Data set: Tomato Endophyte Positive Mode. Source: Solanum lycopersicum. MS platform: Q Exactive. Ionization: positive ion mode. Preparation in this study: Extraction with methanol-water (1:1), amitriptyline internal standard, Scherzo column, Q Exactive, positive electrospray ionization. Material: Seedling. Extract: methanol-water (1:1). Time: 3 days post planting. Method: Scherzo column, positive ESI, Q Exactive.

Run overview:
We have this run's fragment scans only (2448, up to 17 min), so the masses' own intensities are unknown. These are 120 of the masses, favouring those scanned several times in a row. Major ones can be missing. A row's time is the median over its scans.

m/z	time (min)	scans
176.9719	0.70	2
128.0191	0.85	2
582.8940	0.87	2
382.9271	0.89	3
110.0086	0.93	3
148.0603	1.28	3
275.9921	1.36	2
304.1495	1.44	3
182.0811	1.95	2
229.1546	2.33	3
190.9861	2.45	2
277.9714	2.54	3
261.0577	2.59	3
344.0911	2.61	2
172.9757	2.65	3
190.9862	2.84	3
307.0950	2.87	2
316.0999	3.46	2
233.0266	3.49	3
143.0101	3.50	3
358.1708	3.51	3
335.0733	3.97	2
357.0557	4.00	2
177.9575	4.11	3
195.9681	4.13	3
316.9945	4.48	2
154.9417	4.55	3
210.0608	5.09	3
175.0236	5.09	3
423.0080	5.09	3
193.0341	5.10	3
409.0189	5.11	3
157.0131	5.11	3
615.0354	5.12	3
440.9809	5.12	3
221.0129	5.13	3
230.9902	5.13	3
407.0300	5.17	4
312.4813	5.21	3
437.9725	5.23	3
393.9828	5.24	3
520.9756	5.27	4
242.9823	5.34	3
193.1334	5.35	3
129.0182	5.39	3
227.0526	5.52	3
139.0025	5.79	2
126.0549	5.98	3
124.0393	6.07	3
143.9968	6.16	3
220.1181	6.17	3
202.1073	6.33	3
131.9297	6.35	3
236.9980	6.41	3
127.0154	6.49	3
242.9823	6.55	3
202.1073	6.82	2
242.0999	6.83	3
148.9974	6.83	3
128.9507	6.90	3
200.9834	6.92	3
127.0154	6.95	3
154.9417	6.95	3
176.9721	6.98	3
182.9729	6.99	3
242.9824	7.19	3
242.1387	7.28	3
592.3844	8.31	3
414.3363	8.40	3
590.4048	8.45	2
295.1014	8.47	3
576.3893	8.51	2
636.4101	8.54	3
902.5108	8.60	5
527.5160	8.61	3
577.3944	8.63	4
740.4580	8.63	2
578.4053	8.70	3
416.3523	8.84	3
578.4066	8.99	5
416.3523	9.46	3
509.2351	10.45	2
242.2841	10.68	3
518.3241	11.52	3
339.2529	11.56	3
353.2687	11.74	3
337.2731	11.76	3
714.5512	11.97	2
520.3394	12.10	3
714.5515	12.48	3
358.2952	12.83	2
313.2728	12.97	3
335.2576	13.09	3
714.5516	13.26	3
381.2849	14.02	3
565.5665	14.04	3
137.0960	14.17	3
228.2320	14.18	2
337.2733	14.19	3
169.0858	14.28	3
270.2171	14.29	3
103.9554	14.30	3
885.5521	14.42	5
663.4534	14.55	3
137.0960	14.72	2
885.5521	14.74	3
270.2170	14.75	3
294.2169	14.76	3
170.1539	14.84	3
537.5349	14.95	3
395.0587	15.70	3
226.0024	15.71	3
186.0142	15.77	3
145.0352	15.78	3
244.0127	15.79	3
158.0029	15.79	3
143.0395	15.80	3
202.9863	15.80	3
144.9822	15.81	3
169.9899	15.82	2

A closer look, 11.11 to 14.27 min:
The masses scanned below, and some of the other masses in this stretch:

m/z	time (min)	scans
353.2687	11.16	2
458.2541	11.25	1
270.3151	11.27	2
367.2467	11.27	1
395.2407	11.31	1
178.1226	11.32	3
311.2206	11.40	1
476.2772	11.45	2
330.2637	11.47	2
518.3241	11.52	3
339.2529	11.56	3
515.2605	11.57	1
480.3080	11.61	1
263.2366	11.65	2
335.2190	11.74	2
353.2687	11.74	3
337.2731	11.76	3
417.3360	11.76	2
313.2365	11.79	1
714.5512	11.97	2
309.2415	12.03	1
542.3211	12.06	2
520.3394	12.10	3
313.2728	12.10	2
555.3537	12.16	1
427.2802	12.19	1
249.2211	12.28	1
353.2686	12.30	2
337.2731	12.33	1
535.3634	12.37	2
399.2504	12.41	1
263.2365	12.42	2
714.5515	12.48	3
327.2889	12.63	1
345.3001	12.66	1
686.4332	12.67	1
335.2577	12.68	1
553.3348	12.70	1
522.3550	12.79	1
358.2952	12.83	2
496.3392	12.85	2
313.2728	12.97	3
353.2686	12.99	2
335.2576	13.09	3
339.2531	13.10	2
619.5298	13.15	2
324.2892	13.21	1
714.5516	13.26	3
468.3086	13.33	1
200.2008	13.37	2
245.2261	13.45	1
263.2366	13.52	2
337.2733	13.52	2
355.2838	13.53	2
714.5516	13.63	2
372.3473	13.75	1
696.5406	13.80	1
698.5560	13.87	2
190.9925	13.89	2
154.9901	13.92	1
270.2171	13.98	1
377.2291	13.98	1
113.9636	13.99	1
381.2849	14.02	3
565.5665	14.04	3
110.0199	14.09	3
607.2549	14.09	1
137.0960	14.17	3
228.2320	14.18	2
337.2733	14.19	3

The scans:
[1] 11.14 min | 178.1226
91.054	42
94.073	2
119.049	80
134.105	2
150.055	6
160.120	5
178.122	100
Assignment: The ion is C11H16NO+. Estimated probability 1.00.
Ranked candidates for C11H16NO [M]+: [(E)-2-(4-hydroxyphenyl)ethenyl]-trimethylazanium, C[N+](C)(C)C=Cc1ccc(O)cc1: 0.12; trimethyl(phenacyl)azanium, C[N+](C)(C)CC(=O)c1ccccc1: 0.10; trimethyl-(4-methylbenzoyl)azanium, Cc1ccc(C(=O)[N+](C)(C)C)cc1: 0.06; (2-formylphenyl)methyl-trimethylazanium, C[N+](C)(C)Cc1ccccc1C=O: 0.05; not listed: 0.67
Peak assignments: 178.122 C11H16NO+ (precursor); 119.049 C8H7O+; 91.054 C7H7+

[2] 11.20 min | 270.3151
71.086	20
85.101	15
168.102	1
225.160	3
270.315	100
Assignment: The ion is C18H40N+. Estimated probability 1.00. Likely class: Organonitrogen compounds.
Peak assignments: 270.315 C18H40N+ (precursor); 85.101 C6H13+; 71.086 C5H11+

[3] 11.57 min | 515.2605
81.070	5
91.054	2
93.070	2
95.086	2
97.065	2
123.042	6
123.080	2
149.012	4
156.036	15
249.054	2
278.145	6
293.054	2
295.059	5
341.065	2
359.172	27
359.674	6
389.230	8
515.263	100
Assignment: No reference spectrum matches. No confident formula. Small ions: 123.080 C8H11O+, 97.065 C6H9O+, 95.086 C7H11+, 93.070 C7H9+, 91.054 C7H7+, 81.070 C6H9+.

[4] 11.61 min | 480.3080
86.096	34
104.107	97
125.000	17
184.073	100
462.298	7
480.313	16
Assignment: lysophosphatidylcholine; LPC 15:1; C23H46NO7P; [M+H]+.
Peak assignments: 480.313 C23H47NO7P+ (precursor); 462.298 C23H45NO6P+; 184.073 C5H15NO4P+; 125.000 C2H6O4P+; 104.107 C5H14NO+; 86.096 C5H12N+

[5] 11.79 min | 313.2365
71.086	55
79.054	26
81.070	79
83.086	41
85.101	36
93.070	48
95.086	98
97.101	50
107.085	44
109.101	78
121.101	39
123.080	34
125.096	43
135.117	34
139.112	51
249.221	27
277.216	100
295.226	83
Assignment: The ion is C18H33O4+. Estimated probability 1.00.
Peak assignments: 295.226 C18H31O3+; 277.216 C18H29O2+; 249.221 C17H29O+; 139.112 C9H15O+; 135.117 C10H15+; 125.096 C8H13O+; 123.080 C8H11O+; 121.101 C9H13+; 109.101 C8H13+; 107.085 C8H11+; 97.101 C7H13+; 95.086 C7H11+; 93.070 C7H9+; 85.101 C6H13+; 83.086 C6H11+; 81.070 C6H9+; 79.054 C6H7+; 71.086 C5H11+

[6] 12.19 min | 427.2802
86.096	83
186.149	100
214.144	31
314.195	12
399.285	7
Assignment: Likely formula C22H38N2O6 ([M+H]+, ion C22H39N2O6+). Estimated probability 0.84. Likely class: Peptidomimetics.
Ranked candidates for C22H38N2O6 [M+H]+: Angolide, CCC(C)C1N=C(O)C(C(C)C)OC(=O)C(C(C)CC)N=C(O)C(C(C)C)OC1=O: 0.25; CC(C)C1OC(=O)C(C(C)C)N(C)C(=O)C(C(C)C)OC(=O)C(C(C)C)N(C)C1=O: 0.16; not listed: 0.59
Peak assignments: 399.285 C21H39N2O5+; 314.195 C16H28NO5+; 214.144 C11H20NO3+; 186.149 C10H20NO2+; 86.096 C5H12N+

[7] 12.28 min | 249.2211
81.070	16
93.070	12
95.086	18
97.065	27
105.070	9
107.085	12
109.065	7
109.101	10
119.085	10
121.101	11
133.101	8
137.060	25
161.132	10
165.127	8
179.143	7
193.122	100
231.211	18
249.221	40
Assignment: The ion is C17H29O+.

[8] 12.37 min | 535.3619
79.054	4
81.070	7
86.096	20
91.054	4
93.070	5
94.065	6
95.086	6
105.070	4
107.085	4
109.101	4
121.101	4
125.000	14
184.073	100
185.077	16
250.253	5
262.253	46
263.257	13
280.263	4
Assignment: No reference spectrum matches. No confident formula. Small ions: 95.086 C7H11+, 94.065 C6H8N+, 93.070 C7H9+, 86.096 C5H12N+, 81.070 C6H9+.

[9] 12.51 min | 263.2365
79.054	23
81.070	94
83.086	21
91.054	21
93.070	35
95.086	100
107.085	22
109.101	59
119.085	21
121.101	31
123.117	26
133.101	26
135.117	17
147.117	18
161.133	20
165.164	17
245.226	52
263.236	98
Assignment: A weak lead: FA 18:2, C18H32O2, [M+H-H2O]+. Estimated probability 0.53.
Peak assignments: 263.236 C18H31O+ (precursor); 245.226 C18H29+; 165.164 C12H21+; 161.133 C12H17+; 147.117 C11H15+; 135.117 C10H15+; 133.101 C10H13+; 123.117 C9H15+; 121.101 C9H13+; 119.085 C9H11+; 109.101 C8H13+; 107.085 C8H11+; 95.086 C7H11+; 93.070 C7H9+; 91.054 C7H7+; 83.086 C6H11+; 81.070 C6H9+; 79.054 C6H7+

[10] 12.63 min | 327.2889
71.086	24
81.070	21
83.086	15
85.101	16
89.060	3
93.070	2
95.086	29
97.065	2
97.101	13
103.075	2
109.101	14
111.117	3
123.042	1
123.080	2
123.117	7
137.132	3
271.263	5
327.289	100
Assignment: The ion is C20H39O3+. Estimated probability 0.99. Likely class: Glycerolipids.
Peak assignments: 327.289 C20H39O3+ (precursor); 271.263 C17H35O2+; 137.132 C10H17+; 123.117 C9H15+; 123.080 C8H11O+; 111.117 C8H15+; 109.101 C8H13+; 103.075 C5H11O2+; 97.101 C7H13+; 97.065 C6H9O+; 95.086 C7H11+; 93.070 C7H9+; 85.101 C6H13+; 83.086 C6H11+; 81.070 C6H9+; 71.086 C5H11+

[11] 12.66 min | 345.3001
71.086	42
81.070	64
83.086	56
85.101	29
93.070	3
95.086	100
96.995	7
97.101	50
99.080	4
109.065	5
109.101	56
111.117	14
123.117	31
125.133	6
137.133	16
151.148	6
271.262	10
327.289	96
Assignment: The ion is C20H41O4+. Estimated probability 1.00. Likely class: Glycerolipids.
Peak assignments: 327.289 C20H39O3+; 151.148 C11H19+; 137.133 C10H17+; 125.133 C9H17+; 123.117 C9H15+; 111.117 C8H15+; 109.101 C8H13+; 109.065 C7H9O+; 99.080 C6H11O+; 97.101 C7H13+; 95.086 C7H11+; 85.101 C6H13+; 83.086 C6H11+; 81.070 C6H9+; 71.086 C5H11+

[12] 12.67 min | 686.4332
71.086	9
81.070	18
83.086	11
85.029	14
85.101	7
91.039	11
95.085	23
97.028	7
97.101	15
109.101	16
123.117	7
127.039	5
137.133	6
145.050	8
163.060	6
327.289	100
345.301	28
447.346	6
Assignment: Best ion formula, uncertain: C32H64NO14+.
Peak assignments: 345.301 C20H41O4+; 327.289 C20H39O3+; 163.060 C6H11O5+; 145.050 C6H9O4+; 137.133 C10H17+; 127.039 C6H7O3+; 123.117 C9H15+; 109.101 C8H13+; 97.101 C7H13+; 97.028 C5H5O2+; 95.085 C7H11+; 91.039 C3H7O3+; 85.101 C6H13+; 85.029 C4H5O2+; 83.086 C6H11+; 81.070 C6H9+; 71.086 C5H11+

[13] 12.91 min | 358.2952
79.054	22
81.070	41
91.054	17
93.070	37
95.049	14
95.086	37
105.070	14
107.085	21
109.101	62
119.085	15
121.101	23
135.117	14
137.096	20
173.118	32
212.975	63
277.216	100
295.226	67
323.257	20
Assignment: Best ion formula, uncertain: C20H40NO4+. Estimated probability 0.72.
Peak assignments: 323.257 C20H35O3+; 295.226 C18H31O3+; 277.216 C18H29O2+; 173.118 C9H17O3+; 137.096 C9H13O+; 135.117 C10H15+; 121.101 C9H13+; 119.085 C9H11+; 109.101 C8H13+; 107.085 C8H11+; 105.070 C8H9+; 95.086 C7H11+; 95.049 C6H7O+; 93.070 C7H9+; 91.054 C7H7+; 81.070 C6H9+; 79.054 C6H7+

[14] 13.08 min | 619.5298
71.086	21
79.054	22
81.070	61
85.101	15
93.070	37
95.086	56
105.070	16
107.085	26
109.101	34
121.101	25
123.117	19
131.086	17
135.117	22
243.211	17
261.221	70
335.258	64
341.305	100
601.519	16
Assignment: Likely formula C39H70O5 ([M+H]+, ion C39H71O5+). Estimated probability 0.98. Likely class: Glycerolipids.
Peak assignments: 601.519 C39H69O4+; 341.305 C21H41O3+; 335.258 C21H35O3+; 261.221 C18H29O+; 243.211 C18H27+; 135.117 C10H15+; 131.086 C10H11+; 123.117 C9H15+; 121.101 C9H13+; 109.101 C8H13+; 107.085 C8H11+; 105.070 C8H9+; 95.086 C7H11+; 93.070 C7H9+; 85.101 C6H13+; 81.070 C6H9+; 79.054 C6H7+; 71.086 C5H11+

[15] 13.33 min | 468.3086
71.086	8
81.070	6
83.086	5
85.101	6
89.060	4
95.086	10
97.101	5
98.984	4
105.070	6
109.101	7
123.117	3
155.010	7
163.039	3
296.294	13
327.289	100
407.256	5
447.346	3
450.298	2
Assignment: Level 3: LPE 17:0 | C22H46NO7P | [M+H]+. Branching and the place of the chain on the backbone are not determined.
Peak assignments: 407.256 C20H40O6P+; 327.289 C20H39O3+; 296.294 C19H38NO+; 155.010 C3H8O5P+; 109.101 C8H13+; 105.070 C8H9+; 97.101 C7H13+; 95.086 C7H11+; 85.101 C6H13+; 83.086 C6H11+; 81.070 C6H9+; 71.086 C5H11+

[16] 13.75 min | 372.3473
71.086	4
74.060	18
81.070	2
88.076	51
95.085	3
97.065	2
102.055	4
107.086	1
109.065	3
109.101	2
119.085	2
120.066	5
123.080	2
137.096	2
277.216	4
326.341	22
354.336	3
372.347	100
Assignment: Likely formula C22H45NO3 ([M+H]+, ion C22H46NO3+). Estimated probability 0.95.
Peak assignments: 372.347 C22H46NO3+ (precursor); 354.336 C22H44NO2+; 326.341 C21H44NO+; 137.096 C9H13O+; 123.080 C8H11O+; 120.066 C4H10NO3+; 119.085 C9H11+; 109.101 C8H13+; 109.065 C7H9O+; 102.055 C4H8NO2+; 97.065 C6H9O+; 95.085 C7H11+; 88.076 C4H10NO+; 81.070 C6H9+; 74.060 C3H8NO+; 71.086 C5H11+

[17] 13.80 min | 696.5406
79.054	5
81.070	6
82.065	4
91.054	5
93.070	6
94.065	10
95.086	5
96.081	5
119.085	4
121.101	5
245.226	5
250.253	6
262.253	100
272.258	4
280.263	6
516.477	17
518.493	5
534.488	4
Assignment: A weak lead: HexCer 34:3;O2, C40H73NO8, [M+H]+. Estimated probability 0.56.
Peak assignments: 534.488 C34H64NO3+; 518.493 C34H64NO2+; 516.477 C34H62NO2+; 280.263 C18H34NO+; 272.258 C16H34NO2+; 262.253 C18H32N+; 250.253 C17H32N+; 245.226 C18H29+; 121.101 C9H13+; 119.085 C9H11+; 96.081 C6H10N+; 95.086 C7H11+; 94.065 C6H8N+; 93.070 C7H9+; 91.054 C7H7+; 82.065 C5H8N+; 81.070 C6H9+; 79.054 C6H7+

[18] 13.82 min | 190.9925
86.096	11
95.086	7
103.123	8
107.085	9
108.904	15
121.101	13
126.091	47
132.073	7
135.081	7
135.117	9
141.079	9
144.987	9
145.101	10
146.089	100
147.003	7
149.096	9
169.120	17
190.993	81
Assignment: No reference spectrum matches. No confident formula.

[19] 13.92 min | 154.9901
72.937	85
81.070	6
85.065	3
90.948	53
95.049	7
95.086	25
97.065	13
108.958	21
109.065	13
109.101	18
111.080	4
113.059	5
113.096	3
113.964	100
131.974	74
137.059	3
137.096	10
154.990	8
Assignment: Likely inorganic or metal-containing ion. Estimated probability 0.80.

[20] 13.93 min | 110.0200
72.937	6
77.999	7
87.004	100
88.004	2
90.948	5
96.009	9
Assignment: Likely inorganic or metal-containing ion. Estimated probability 0.92.

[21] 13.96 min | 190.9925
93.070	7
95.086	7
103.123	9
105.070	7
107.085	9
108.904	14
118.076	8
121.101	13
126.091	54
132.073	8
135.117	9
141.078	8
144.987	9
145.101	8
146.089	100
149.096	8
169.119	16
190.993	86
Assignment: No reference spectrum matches. No confident formula.

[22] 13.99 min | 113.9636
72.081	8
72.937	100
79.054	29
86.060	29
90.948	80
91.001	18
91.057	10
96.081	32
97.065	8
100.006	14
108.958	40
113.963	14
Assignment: Likely iron adduct ion: FeC2H4NO+. Estimated probability 0.97.

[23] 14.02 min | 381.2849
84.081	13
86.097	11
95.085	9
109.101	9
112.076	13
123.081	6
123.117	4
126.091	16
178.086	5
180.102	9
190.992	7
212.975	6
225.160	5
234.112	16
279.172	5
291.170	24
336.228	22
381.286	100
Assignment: Best ion formula, uncertain: C20H37N4O3+. A better scan would help confirm this. Estimated probability 0.63.
Ranked candidates for C20H36N4O3 [M+H]+: CCCCN1C(=O)C(CC(=O)NCCCN(C)C)CC(C(=O)N(C)C)=C1C: 0.22; not listed: 0.78
Peak assignments: 381.286 C20H37N4O3+ (precursor); 336.228 C18H30N3O3+; 225.160 C12H21N2O2+; 180.102 C10H14NO2+; 178.086 C10H12NO2+; 126.091 C7H12NO+; 123.117 C9H15+; 123.081 C8H11O+; 112.076 C6H10NO+; 109.101 C8H13+; 95.085 C7H11+; 86.097 C5H12N+; 84.081 C5H10N+

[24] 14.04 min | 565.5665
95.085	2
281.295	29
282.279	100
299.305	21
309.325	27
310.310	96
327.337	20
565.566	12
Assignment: [M+H]+ of C36H72N2O2; probably N-[2-(hexadecanoylamino)ethyl]octadecanamide, CCCCCCCCCCCCCCCCCC(=O)NCCNC(=O)CCCCCCCCCCCCCCC or a near isomer. Estimated probability 0.73. Likely class: Fatty Acyls.
Peak assignments: 565.566 C36H73N2O2+ (precursor); 327.337 C20H43N2O+; 310.310 C20H40NO+; 309.325 C20H41N2+; 299.305 C18H39N2O+; 282.279 C18H36NO+; 281.295 C18H37N2+

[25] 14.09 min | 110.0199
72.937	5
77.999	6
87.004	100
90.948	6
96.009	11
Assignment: Likely inorganic or metal-containing ion. Estimated probability 0.92.

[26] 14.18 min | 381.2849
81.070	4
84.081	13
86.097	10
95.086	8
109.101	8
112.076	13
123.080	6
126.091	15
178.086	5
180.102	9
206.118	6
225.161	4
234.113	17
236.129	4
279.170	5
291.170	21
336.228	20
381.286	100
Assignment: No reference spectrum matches. No confident formula. Precursor loses C2H7N to 336.228. Small ions: 126.091 C7H12NO+, 123.080 C8H11O+, 112.076 C6H10NO+, 109.101 C8H13+, 95.086 C7H11+, 86.097 C5H12N+, 84.081 C5H10N+, 81.070 C6H9+. Possible markers: 86.097 (leucine or isoleucine immonium), 84.081 (lysine or pipecolate immonium).

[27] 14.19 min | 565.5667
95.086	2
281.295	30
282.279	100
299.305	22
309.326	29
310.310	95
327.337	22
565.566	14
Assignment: [M+H]+ of C36H72N2O2; probably N-[2-(hexadecanoylamino)ethyl]octadecanamide, CCCCCCCCCCCCCCCCCC(=O)NCCNC(=O)CCCCCCCCCCCCCCC or a near isomer. Estimated probability 0.73.
Peak assignments: 565.566 C36H73N2O2+ (precursor); 327.337 C20H43N2O+; 310.310 C20H40NO+; 309.326 C20H41N2+; 299.305 C18H39N2O+; 282.279 C18H36NO+; 281.295 C18H37N2+

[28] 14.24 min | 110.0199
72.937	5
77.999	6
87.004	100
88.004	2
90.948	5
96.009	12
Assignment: Likely inorganic or metal-containing ion. Estimated probability 0.92.

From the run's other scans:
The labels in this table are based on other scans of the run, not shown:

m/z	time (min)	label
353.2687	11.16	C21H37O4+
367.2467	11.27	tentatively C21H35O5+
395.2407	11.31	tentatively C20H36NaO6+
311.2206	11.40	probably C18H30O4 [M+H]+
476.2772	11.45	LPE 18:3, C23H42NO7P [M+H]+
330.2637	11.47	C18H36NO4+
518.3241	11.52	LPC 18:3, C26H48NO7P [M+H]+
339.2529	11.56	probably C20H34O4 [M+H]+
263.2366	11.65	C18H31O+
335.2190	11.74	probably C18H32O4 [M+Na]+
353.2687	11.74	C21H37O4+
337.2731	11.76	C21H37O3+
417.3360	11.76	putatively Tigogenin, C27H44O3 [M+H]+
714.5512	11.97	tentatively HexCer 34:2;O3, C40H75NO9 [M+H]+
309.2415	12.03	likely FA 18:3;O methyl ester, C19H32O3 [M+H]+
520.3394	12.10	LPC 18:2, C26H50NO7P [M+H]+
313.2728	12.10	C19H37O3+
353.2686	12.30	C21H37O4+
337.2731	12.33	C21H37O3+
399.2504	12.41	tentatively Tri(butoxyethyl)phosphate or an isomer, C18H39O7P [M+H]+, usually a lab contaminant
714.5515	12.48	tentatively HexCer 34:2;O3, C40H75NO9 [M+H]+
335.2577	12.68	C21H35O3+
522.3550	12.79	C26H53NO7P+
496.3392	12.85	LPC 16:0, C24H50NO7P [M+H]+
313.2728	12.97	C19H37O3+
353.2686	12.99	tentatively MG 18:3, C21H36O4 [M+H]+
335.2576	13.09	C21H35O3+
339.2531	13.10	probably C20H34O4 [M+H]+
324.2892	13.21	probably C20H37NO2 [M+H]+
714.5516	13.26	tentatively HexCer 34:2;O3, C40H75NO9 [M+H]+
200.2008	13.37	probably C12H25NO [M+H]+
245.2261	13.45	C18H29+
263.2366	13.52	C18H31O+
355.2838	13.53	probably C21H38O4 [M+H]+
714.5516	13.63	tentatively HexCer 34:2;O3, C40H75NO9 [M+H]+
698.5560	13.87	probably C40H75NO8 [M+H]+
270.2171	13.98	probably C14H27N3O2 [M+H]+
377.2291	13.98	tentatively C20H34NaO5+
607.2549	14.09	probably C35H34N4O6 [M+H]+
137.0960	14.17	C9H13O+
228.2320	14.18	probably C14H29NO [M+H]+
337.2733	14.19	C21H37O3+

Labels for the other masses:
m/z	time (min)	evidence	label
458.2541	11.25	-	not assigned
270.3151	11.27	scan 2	C18H40N+
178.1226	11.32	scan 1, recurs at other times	C11H16NO+ (perhaps background, or a peak's tail)
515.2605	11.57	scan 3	not assigned
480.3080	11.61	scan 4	LPC 15:1, C23H46NO7P [M+H]+
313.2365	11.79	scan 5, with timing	probably [M+H]+ of the molecule that gives 335.2190 (C18H32O4)
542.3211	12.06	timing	probably [M+Na]+ of the molecule that gives 520.3394 (LPC 18:2)
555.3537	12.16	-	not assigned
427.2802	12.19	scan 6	probably C22H38N2O6 [M+H]+
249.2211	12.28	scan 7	probably C17H29O+
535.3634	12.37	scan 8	not assigned
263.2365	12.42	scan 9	tentatively FA 18:2, C18H32O2 [M+H-H2O]+
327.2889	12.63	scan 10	C20H39O3+
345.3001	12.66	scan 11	C20H41O4+
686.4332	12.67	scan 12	tentatively C32H64NO14+
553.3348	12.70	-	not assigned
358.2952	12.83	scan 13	tentatively C20H40NO4+
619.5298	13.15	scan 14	probably C39H70O5 [M+H]+
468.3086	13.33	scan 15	LPE 17:0, C22H46NO7P [M+H]+
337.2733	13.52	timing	probably [M+H-H2O]+ of the molecule that gives 355.2838 (C21H38O4)
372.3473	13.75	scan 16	probably C22H45NO3 [M+H]+
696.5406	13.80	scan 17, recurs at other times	tentatively HexCer 34:3;O2, C40H73NO8 [M+H]+ (perhaps background, or a peak's tail)
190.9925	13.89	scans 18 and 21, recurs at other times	not assigned (perhaps background, or a peak's tail)
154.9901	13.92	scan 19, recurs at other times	probably an inorganic or metal-containing ion (perhaps background, or a peak's tail)
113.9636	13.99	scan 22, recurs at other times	probably an iron adduct ion (perhaps background, or a peak's tail)
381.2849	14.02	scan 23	tentatively C20H37N4O3+
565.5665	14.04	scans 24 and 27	likely N-[2-(hexadecanoylamino)ethyl]octadecanamide or an isomer, C36H72N2O2 [M+H]+, usually a lab contaminant
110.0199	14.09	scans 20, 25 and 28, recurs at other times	probably an inorganic or metal-containing ion (perhaps background, or a peak's tail)

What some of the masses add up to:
- At 11.74 min, 2 masses probably come from one molecule, C18H32O4: 335.2190 [M+Na]+ and 313.2365 [M+H]+.
- At 12.10 min, 2 masses probably come from one molecule, LPC 18:2 (C26H50NO7P): 520.3394 [M+H]+ and 542.3211 [M+Na]+.
- At 13.53 min, 2 masses probably come from one molecule, C21H38O4: 355.2838 [M+H]+ and 337.2733 [M+H-H2O]+.